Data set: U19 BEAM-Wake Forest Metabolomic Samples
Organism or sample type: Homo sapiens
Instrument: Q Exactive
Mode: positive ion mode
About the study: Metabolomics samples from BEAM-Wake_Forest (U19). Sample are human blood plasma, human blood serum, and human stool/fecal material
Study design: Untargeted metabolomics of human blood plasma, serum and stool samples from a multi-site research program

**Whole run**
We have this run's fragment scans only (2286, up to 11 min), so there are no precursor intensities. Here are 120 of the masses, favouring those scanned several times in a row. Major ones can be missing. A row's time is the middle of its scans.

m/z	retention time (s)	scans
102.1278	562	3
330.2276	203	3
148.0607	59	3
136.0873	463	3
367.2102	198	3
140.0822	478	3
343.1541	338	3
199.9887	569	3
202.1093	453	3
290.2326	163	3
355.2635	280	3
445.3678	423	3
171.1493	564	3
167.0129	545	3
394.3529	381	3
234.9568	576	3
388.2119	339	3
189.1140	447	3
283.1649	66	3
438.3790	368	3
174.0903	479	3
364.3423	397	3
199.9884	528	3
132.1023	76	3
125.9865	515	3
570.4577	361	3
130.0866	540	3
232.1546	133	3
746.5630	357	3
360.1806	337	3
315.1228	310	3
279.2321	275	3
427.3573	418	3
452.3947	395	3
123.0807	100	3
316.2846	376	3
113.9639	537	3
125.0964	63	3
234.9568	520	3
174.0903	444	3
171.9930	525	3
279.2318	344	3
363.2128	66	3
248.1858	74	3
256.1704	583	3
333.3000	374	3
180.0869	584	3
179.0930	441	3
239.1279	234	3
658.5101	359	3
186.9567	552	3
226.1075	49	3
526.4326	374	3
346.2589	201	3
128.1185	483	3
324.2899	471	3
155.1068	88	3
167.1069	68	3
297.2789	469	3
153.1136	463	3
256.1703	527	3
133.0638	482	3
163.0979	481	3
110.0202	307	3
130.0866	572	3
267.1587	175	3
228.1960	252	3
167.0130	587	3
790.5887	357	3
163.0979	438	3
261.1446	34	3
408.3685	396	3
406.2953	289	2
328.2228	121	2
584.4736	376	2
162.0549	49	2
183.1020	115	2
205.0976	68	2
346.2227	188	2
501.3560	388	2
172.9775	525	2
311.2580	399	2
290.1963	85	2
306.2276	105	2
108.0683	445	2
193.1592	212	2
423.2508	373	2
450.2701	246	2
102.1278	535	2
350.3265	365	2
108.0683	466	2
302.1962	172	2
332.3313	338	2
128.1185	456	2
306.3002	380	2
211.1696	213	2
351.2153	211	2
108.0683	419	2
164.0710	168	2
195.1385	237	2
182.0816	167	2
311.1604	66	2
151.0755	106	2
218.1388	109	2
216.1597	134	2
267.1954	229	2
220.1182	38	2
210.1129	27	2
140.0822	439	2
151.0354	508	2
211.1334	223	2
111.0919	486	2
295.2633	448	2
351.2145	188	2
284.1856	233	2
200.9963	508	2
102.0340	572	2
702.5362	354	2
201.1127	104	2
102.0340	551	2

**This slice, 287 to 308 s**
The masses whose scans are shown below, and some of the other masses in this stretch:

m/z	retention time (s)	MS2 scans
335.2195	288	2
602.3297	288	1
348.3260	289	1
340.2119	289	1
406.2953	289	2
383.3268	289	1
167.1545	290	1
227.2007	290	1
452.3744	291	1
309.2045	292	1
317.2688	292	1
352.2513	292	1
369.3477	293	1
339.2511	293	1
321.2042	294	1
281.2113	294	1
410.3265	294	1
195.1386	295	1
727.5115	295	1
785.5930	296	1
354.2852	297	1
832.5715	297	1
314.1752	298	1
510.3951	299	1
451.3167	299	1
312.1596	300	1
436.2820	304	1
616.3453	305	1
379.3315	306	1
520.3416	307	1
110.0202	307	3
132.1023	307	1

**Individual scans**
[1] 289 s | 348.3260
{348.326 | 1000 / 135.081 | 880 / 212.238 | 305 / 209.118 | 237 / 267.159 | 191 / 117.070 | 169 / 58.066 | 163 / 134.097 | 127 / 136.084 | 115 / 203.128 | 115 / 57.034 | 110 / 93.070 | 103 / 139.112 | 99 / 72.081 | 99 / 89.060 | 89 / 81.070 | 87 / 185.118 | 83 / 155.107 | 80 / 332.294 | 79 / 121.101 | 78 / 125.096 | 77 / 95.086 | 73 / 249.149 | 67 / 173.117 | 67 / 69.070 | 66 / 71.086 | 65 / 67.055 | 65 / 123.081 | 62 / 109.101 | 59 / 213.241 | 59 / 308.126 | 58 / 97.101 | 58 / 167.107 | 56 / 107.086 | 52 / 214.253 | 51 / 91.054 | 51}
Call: Fragments: 212.238 C14H30N+, 135.081 C9H11O+, 134.097 C9H12N+, 117.070 C9H9+, 58.066 C3H8N+, 57.034 C3H5O+. Ion C23H42NO+, likely [M]+ of C23H42NO; structure open. Estimated probability 0.80. Class: Benzene and substituted derivatives.
Structure candidates for C23H42NO [M]+, most likely first:
  CCCCCCCCCCCC[N+](C)(C)C(C)C(O)c1ccccc1, p=0.49
  something else, p=0.51

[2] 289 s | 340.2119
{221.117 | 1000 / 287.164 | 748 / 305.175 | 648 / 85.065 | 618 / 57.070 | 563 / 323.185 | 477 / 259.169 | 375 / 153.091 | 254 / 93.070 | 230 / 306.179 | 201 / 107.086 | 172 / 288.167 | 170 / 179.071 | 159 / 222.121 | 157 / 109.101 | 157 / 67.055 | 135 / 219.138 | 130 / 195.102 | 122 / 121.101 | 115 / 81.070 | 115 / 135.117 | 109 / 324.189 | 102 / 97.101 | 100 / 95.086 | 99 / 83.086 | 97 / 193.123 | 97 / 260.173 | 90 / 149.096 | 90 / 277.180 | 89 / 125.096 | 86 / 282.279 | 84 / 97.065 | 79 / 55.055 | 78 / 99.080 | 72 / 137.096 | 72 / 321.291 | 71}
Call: Peaks explained: 323.185 C18H27O5+, 305.175 C18H25O4+, 287.164 C18H23O3+, 221.117 C13H17O3+, 85.065 C5H9O+, 57.070 C4H9+. Ion C18H30NO5+, likely [M+NH4]+ of C18H26O5; structure open. Estimated probability 0.97.

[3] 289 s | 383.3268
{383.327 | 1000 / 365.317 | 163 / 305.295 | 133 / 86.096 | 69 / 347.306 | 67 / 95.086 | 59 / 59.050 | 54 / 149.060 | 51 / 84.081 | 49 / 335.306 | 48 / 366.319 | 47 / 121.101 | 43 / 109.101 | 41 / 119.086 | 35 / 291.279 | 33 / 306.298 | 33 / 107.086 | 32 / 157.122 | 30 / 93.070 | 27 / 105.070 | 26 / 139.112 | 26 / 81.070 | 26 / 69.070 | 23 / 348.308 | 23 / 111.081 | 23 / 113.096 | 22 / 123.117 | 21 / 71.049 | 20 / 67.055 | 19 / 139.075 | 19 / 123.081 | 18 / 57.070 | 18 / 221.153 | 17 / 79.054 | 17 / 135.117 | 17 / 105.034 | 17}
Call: Assigned product ions: 365.317 C22H41N2O2+, 347.306 C22H39N2O+, 305.295 C20H37N2+, 95.086 C7H11+, 86.096 C5H12N+, 59.050 C3H7O+. The ion is C22H43N2O3+. Estimated probability 0.94.

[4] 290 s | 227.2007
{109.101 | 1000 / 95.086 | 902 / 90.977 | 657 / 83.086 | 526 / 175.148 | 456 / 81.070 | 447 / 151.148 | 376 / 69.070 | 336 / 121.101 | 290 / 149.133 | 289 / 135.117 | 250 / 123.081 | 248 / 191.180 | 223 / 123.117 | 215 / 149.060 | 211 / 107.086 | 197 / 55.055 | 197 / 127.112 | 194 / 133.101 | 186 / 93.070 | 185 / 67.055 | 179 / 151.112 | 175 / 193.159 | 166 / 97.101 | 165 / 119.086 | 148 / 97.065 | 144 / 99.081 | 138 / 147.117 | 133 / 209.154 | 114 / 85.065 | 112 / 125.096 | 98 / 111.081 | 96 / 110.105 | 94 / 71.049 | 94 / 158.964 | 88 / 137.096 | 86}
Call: Assigned product ions: 109.101 C8H13+, 95.086 C7H11+, 83.086 C6H11+. Ion C14H27O2+, likely [M+H]+ of C14H26O2; structure open. Estimated probability 0.95.

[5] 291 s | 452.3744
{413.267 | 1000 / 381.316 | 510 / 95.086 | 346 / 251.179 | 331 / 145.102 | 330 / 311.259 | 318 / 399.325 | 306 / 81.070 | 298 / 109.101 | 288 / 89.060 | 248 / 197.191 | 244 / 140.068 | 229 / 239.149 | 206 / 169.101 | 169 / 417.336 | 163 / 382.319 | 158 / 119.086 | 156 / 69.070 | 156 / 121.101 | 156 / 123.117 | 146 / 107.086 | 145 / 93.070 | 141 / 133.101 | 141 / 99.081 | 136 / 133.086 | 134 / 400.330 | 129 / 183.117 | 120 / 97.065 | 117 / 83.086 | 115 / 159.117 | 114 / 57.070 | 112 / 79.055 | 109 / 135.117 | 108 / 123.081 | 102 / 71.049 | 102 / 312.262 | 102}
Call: Ion C27H50NO4+, likely [M+NH4]+ of C27H46O4; structure open. This scan alone may not settle the call. Estimated probability 0.81.
Structure candidates for C27H46O4 [M+NH4]+, most likely first:
  CC(CO)CCCC(C)C1CCC2C3C(O)C=C4CC(O)CCC4(C)C3CC(O)C12C, p=0.06
  5-Cholestene-3beta,7alpha,12alpha,25-tetrol, CC(CCCC(C)(C)O)C1CCC2C3C(O)C=C4CC(O)CCC4(C)C3CC(O)C12C, p=0.04
  something else, p=0.90

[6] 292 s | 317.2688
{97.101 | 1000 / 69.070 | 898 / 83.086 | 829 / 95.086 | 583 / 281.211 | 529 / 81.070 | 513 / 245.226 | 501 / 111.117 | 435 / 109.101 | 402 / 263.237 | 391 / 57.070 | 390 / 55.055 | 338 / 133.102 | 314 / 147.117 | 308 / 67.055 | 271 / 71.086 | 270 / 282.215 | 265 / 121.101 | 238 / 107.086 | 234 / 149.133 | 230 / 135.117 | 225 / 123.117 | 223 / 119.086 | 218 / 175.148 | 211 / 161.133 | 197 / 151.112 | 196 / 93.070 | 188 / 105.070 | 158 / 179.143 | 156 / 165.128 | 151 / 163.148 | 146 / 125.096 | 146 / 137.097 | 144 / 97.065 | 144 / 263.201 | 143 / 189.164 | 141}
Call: Fragment formulas: 245.226 C18H29+, 97.101 C7H13+, 95.086 C7H11+, 83.086 C6H11+, 81.070 C6H9+, 69.070 C5H9+. Ion C18H37O4+, likely [M+H]+ of C18H36O4; structure open. Estimated probability 0.95.

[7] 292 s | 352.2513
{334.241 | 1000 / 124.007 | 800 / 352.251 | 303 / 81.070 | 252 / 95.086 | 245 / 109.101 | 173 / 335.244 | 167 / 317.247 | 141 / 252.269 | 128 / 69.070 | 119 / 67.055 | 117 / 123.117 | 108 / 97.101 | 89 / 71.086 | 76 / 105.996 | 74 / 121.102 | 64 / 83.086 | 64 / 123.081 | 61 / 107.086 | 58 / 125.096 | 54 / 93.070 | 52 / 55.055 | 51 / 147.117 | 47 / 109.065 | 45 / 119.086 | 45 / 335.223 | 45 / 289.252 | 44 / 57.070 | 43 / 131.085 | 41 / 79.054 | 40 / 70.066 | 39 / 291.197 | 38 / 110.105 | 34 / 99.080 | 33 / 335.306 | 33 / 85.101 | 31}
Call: Assigned product ions: 334.241 C17H36NO3S+, 252.269 C17H34N+, 124.007 C2H6NO3S+, 109.101 C8H13+, 95.086 C7H11+, 81.070 C6H9+. Ion C17H38NO4S+, likely [M+H]+ of C17H37NO4S; structure open. Estimated probability 0.94. Class: Organic sulfonic acids and derivatives.

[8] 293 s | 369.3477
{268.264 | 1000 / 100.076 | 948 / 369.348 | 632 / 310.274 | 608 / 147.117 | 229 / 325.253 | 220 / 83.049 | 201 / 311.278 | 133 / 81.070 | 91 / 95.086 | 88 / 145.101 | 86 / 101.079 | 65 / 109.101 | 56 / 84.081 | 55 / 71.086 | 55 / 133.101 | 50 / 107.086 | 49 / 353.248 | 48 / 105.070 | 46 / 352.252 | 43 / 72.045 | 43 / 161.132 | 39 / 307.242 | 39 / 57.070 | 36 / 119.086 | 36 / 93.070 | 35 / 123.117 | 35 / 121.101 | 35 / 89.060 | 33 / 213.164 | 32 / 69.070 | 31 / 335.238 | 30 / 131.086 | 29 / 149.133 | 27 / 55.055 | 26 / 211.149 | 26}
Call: Precursor loses C3H9N to 310.274. The ion is C22H45N2O2+. This scan alone may not settle the call. Estimated probability 0.91.

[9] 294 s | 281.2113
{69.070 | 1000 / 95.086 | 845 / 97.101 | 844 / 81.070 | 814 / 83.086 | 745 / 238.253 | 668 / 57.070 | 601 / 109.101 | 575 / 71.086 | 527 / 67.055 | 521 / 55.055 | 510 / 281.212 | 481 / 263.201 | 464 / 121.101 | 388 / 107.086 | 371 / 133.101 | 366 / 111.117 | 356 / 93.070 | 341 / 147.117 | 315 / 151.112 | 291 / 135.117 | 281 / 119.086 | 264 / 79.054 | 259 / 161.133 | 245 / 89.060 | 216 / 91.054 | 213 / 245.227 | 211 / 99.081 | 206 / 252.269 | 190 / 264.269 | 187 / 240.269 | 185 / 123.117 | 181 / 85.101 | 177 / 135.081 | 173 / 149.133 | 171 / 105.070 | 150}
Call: Peaks explained: 97.101 C7H13+, 95.086 C7H11+, 83.086 C6H11+, 81.070 C6H9+, 69.070 C5H9+, 57.070 C4H9+. The ion is C17H29O3+. Estimated probability 1.00.

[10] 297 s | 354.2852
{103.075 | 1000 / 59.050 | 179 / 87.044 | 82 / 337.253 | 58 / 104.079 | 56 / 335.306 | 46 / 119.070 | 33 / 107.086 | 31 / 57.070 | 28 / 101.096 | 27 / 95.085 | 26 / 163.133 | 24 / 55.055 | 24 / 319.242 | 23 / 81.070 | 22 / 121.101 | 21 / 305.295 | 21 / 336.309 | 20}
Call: Assigned ions: 103.075 C5H11O2+, 87.044 C4H7O2+, 59.050 C3H7O+. Ion C17H40NO6+, likely [M+NH4]+ of C17H36O6; structure open. Estimated probability 0.91.
Structure candidates for C17H36O6 [M+NH4]+, most likely first:
  CCCCOCCOCCOCOCCOCCOCCCC, p=0.42
  something else, p=0.58

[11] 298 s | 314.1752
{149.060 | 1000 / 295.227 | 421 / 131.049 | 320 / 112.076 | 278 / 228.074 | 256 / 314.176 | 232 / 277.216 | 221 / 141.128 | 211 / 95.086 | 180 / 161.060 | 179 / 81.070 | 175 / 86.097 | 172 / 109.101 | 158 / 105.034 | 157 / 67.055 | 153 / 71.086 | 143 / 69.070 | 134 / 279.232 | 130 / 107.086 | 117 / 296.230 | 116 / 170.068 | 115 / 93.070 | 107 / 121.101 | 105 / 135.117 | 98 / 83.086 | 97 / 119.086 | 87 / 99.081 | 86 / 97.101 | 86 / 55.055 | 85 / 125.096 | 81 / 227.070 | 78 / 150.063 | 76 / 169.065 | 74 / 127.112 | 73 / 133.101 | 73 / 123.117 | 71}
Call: Fragments: 149.060 C9H9O2+, 131.049 C9H7O+, 112.076 C6H10NO+. The ion is C19H24NO3+. Estimated probability 0.98.

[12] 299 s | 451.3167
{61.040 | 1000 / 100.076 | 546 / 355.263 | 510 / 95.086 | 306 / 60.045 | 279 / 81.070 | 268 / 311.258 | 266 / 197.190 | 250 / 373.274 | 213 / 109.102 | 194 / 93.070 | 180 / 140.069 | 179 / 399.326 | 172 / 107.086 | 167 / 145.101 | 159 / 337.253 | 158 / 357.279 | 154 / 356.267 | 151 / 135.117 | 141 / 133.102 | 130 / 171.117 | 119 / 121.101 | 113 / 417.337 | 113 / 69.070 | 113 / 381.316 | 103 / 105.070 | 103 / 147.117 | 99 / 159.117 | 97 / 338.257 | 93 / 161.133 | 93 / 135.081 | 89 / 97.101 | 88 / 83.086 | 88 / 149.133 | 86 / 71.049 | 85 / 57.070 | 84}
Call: Best ion formula, uncertain: C25H43N2O5+. Estimated probability 0.59.

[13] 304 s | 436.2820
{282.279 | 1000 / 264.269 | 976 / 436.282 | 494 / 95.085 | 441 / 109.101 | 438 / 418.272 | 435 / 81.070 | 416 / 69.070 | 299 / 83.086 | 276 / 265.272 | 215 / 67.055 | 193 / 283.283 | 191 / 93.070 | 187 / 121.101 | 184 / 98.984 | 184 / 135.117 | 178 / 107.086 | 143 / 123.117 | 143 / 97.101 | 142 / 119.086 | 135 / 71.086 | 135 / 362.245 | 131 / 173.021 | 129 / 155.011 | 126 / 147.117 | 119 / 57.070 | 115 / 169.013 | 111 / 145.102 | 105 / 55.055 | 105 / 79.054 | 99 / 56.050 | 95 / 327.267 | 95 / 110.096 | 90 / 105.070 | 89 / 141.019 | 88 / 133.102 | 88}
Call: Precursor loses H2O to 418.272. Best ion formula, uncertain: C21H43NO6P+. Another ion of the same compound would help confirm this. Estimated probability 0.89.

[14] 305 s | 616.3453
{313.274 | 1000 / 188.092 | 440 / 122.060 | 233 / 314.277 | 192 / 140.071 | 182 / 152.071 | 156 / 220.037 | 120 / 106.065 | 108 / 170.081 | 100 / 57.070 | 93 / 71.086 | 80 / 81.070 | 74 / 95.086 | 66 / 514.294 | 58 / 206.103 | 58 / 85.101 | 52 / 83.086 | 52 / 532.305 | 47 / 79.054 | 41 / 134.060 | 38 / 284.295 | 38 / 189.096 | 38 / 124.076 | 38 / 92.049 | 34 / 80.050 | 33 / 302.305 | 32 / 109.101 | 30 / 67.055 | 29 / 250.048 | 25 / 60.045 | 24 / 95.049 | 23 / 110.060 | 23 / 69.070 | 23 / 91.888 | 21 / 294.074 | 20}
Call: Fragments: 313.274 C19H37O3+, 188.092 C8H14NO4+. Ion C27H55NO12P+, likely [M+H]+ of C27H54NO12P; structure open. Estimated probability 0.94. Class: Glycerophospholipids.
Structure candidates for C27H54NO12P [M+H]+, most likely first:
  CCCCCCCCCCCCCCCC(=O)OCC(O)COP(=O)(O)OCCNCC1(O)OCC(O)C(O)C1O, p=0.24
  CCCCCCCCCCCCCCCC(=O)OC(CO)COP(=O)(O)OCCNCC1(O)OCC(O)C(O)C1O, p=0.09
  something else, p=0.67

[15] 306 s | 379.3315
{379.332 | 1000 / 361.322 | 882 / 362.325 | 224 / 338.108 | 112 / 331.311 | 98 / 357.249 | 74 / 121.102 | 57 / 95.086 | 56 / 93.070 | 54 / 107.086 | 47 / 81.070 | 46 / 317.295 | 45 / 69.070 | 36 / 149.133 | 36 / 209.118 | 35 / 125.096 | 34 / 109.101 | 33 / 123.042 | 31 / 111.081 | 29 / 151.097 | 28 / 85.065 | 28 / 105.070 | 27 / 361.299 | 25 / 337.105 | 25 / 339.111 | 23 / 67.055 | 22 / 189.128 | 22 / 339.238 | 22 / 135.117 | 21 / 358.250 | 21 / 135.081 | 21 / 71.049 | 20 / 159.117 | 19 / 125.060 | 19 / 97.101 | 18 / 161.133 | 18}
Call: Peaks explained: 361.322 C23H41N2O+, 331.311 C22H39N2+, 95.086 C7H11+, 93.070 C7H9+. Best ion formula, uncertain: C23H43N2O2+. Estimated probability 0.58.

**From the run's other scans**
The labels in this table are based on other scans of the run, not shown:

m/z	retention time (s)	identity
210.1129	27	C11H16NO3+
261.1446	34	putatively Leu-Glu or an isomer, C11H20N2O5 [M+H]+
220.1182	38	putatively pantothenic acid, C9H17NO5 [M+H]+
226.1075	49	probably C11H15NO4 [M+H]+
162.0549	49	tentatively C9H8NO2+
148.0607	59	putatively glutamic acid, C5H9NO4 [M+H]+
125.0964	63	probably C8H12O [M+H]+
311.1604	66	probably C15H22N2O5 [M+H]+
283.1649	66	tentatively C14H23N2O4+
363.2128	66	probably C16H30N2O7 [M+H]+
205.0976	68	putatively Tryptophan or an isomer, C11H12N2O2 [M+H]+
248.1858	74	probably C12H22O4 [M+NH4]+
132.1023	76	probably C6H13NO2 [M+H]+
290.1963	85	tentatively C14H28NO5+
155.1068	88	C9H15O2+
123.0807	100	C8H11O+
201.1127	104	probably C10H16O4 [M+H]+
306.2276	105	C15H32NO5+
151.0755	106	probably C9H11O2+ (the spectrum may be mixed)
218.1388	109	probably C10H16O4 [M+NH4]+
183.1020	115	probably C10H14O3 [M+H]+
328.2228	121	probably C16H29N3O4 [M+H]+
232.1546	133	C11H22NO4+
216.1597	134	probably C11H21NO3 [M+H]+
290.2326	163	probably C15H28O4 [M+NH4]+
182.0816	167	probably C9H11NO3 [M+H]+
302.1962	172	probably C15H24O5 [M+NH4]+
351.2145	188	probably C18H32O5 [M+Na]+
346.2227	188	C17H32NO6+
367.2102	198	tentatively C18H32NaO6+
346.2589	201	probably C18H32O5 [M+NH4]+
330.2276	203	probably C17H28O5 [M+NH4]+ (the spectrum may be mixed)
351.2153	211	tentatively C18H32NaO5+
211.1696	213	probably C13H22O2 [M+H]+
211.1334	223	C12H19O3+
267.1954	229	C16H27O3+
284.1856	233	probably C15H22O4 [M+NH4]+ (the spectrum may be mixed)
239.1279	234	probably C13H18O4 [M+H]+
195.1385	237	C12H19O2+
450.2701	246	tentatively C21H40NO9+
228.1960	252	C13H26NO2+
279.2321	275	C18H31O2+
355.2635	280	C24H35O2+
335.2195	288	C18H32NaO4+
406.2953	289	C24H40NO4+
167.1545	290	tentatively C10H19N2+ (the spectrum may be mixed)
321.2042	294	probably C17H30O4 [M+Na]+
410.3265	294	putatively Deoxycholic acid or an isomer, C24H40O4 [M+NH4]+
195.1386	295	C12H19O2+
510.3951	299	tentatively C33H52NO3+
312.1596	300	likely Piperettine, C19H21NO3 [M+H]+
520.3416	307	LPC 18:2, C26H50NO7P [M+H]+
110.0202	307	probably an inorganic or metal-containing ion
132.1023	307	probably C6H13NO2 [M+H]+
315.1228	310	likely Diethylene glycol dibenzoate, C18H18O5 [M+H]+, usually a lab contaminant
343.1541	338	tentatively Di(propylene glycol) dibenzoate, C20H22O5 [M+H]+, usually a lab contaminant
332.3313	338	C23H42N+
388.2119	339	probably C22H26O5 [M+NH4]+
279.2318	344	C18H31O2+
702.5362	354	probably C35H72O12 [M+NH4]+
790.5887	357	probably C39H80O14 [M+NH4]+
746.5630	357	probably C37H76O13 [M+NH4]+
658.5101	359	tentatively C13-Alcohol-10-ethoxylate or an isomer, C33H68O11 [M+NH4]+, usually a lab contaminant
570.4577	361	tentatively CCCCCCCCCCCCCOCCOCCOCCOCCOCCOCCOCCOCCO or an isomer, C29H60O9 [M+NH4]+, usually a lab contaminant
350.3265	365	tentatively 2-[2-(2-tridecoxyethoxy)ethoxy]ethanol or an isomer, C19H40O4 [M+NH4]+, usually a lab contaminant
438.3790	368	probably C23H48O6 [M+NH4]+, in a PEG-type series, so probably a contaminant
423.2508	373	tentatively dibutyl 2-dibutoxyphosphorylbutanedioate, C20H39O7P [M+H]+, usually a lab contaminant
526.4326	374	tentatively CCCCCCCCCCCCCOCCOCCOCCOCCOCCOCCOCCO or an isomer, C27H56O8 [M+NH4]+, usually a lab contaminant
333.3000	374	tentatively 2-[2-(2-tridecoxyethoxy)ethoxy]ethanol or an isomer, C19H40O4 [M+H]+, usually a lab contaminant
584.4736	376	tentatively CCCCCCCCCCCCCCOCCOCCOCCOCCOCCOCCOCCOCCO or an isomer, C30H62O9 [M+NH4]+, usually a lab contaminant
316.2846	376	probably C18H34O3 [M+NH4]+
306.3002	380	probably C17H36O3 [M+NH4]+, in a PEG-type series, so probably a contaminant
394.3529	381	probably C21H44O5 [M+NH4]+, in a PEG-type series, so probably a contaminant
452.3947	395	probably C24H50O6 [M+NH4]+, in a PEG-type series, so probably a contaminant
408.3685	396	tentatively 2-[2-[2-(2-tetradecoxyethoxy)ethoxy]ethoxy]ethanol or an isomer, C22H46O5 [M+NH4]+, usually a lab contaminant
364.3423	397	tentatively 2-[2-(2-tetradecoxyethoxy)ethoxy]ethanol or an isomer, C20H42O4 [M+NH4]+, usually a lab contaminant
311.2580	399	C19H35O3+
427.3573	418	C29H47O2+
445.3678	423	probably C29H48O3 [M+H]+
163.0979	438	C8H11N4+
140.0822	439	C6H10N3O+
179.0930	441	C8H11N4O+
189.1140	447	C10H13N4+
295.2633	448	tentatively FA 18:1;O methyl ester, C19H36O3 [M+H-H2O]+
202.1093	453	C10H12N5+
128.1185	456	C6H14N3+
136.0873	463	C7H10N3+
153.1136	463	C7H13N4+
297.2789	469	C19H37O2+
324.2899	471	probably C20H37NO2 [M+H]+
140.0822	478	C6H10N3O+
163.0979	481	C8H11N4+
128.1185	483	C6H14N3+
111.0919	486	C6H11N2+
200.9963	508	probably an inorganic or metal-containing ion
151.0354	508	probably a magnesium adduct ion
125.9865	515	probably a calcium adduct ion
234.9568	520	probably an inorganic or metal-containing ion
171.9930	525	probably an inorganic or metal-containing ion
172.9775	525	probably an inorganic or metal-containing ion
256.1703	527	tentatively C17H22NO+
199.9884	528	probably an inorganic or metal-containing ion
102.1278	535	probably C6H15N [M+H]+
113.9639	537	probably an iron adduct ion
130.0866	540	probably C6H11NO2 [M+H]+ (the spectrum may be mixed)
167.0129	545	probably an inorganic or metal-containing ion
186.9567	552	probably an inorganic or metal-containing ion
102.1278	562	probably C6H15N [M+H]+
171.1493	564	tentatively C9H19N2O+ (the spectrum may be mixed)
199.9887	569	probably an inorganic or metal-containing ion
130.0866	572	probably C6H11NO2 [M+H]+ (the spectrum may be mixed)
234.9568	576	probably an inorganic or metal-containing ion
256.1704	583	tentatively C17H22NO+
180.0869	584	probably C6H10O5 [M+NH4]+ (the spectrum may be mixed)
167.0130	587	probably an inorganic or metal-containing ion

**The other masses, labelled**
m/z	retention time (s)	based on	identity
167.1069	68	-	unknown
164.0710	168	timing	probably [M+H-H2O]+ of the molecule that gives 182.0816 (C9H11NO3)
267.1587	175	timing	probably [M+H-H2O]+ of the molecule that gives 302.1962 (C15H24O5)
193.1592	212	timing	probably [M+H-H2O]+ of the molecule that gives 211.1696 (C13H22O2)
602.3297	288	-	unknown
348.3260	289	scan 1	probably C23H42NO [M]+
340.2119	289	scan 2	probably C18H26O5 [M+NH4]+
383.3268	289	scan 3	C22H43N2O3+
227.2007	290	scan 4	probably C14H26O2 [M+H]+
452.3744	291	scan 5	probably C27H46O4 [M+NH4]+
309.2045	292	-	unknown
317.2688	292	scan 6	probably C18H36O4 [M+H]+
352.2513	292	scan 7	probably C17H37NO4S [M+H]+
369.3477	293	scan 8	probably C22H45N2O2+
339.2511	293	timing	probably [M+Na]+ of the molecule that gives 317.2688 (C18H36O4)
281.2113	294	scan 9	C17H29O3+
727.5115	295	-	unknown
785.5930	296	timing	probably [2M+H]+ of the molecule that gives 410.3265 (putatively Deoxycholic acid or an isomer)
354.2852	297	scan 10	probably C17H36O6 [M+NH4]+
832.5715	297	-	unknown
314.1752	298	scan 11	C19H24NO3+
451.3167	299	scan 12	tentatively C25H43N2O5+
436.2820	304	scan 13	tentatively C21H43NO6P+
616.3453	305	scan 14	probably C27H54NO12P [M+H]+
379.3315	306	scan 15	tentatively C23H43N2O2+
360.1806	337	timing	probably [M+NH4]+ of the molecule that gives 343.1541 (tentatively Di(propylene glycol) dibenzoate), usually a lab contaminant
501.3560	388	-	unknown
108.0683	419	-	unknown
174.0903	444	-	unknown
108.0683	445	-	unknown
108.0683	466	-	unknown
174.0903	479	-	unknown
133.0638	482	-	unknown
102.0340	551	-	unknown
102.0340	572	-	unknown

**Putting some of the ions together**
- At 167 s, 2 masses probably come from one molecule, C9H11NO3: 182.0816 [M+H]+ and 164.0710 [M+H-H2O]+.
- At 172 s, 2 masses probably come from one molecule, C15H24O5: 302.1962 [M+NH4]+ and 267.1587 [M+H-H2O]+.
- At 213 s, 2 masses probably come from one molecule, C13H22O2: 211.1696 [M+H]+ and 193.1592 [M+H-H2O]+.
- At 292 s, 2 masses probably come from one molecule, C18H36O4: 317.2688 [M+H]+ and 339.2511 [M+Na]+.
- At 294 s, 2 masses probably come from one molecule, putatively Deoxycholic acid or an isomer (C24H40O4): 410.3265 [M+NH4]+ and 785.5930 [2M+H]+.
- At 338 s, 2 masses probably come from one molecule, tentatively Di(propylene glycol) dibenzoate (C20H22O5), usually a lab contaminant: 343.1541 [M+H]+ and 360.1806 [M+NH4]+.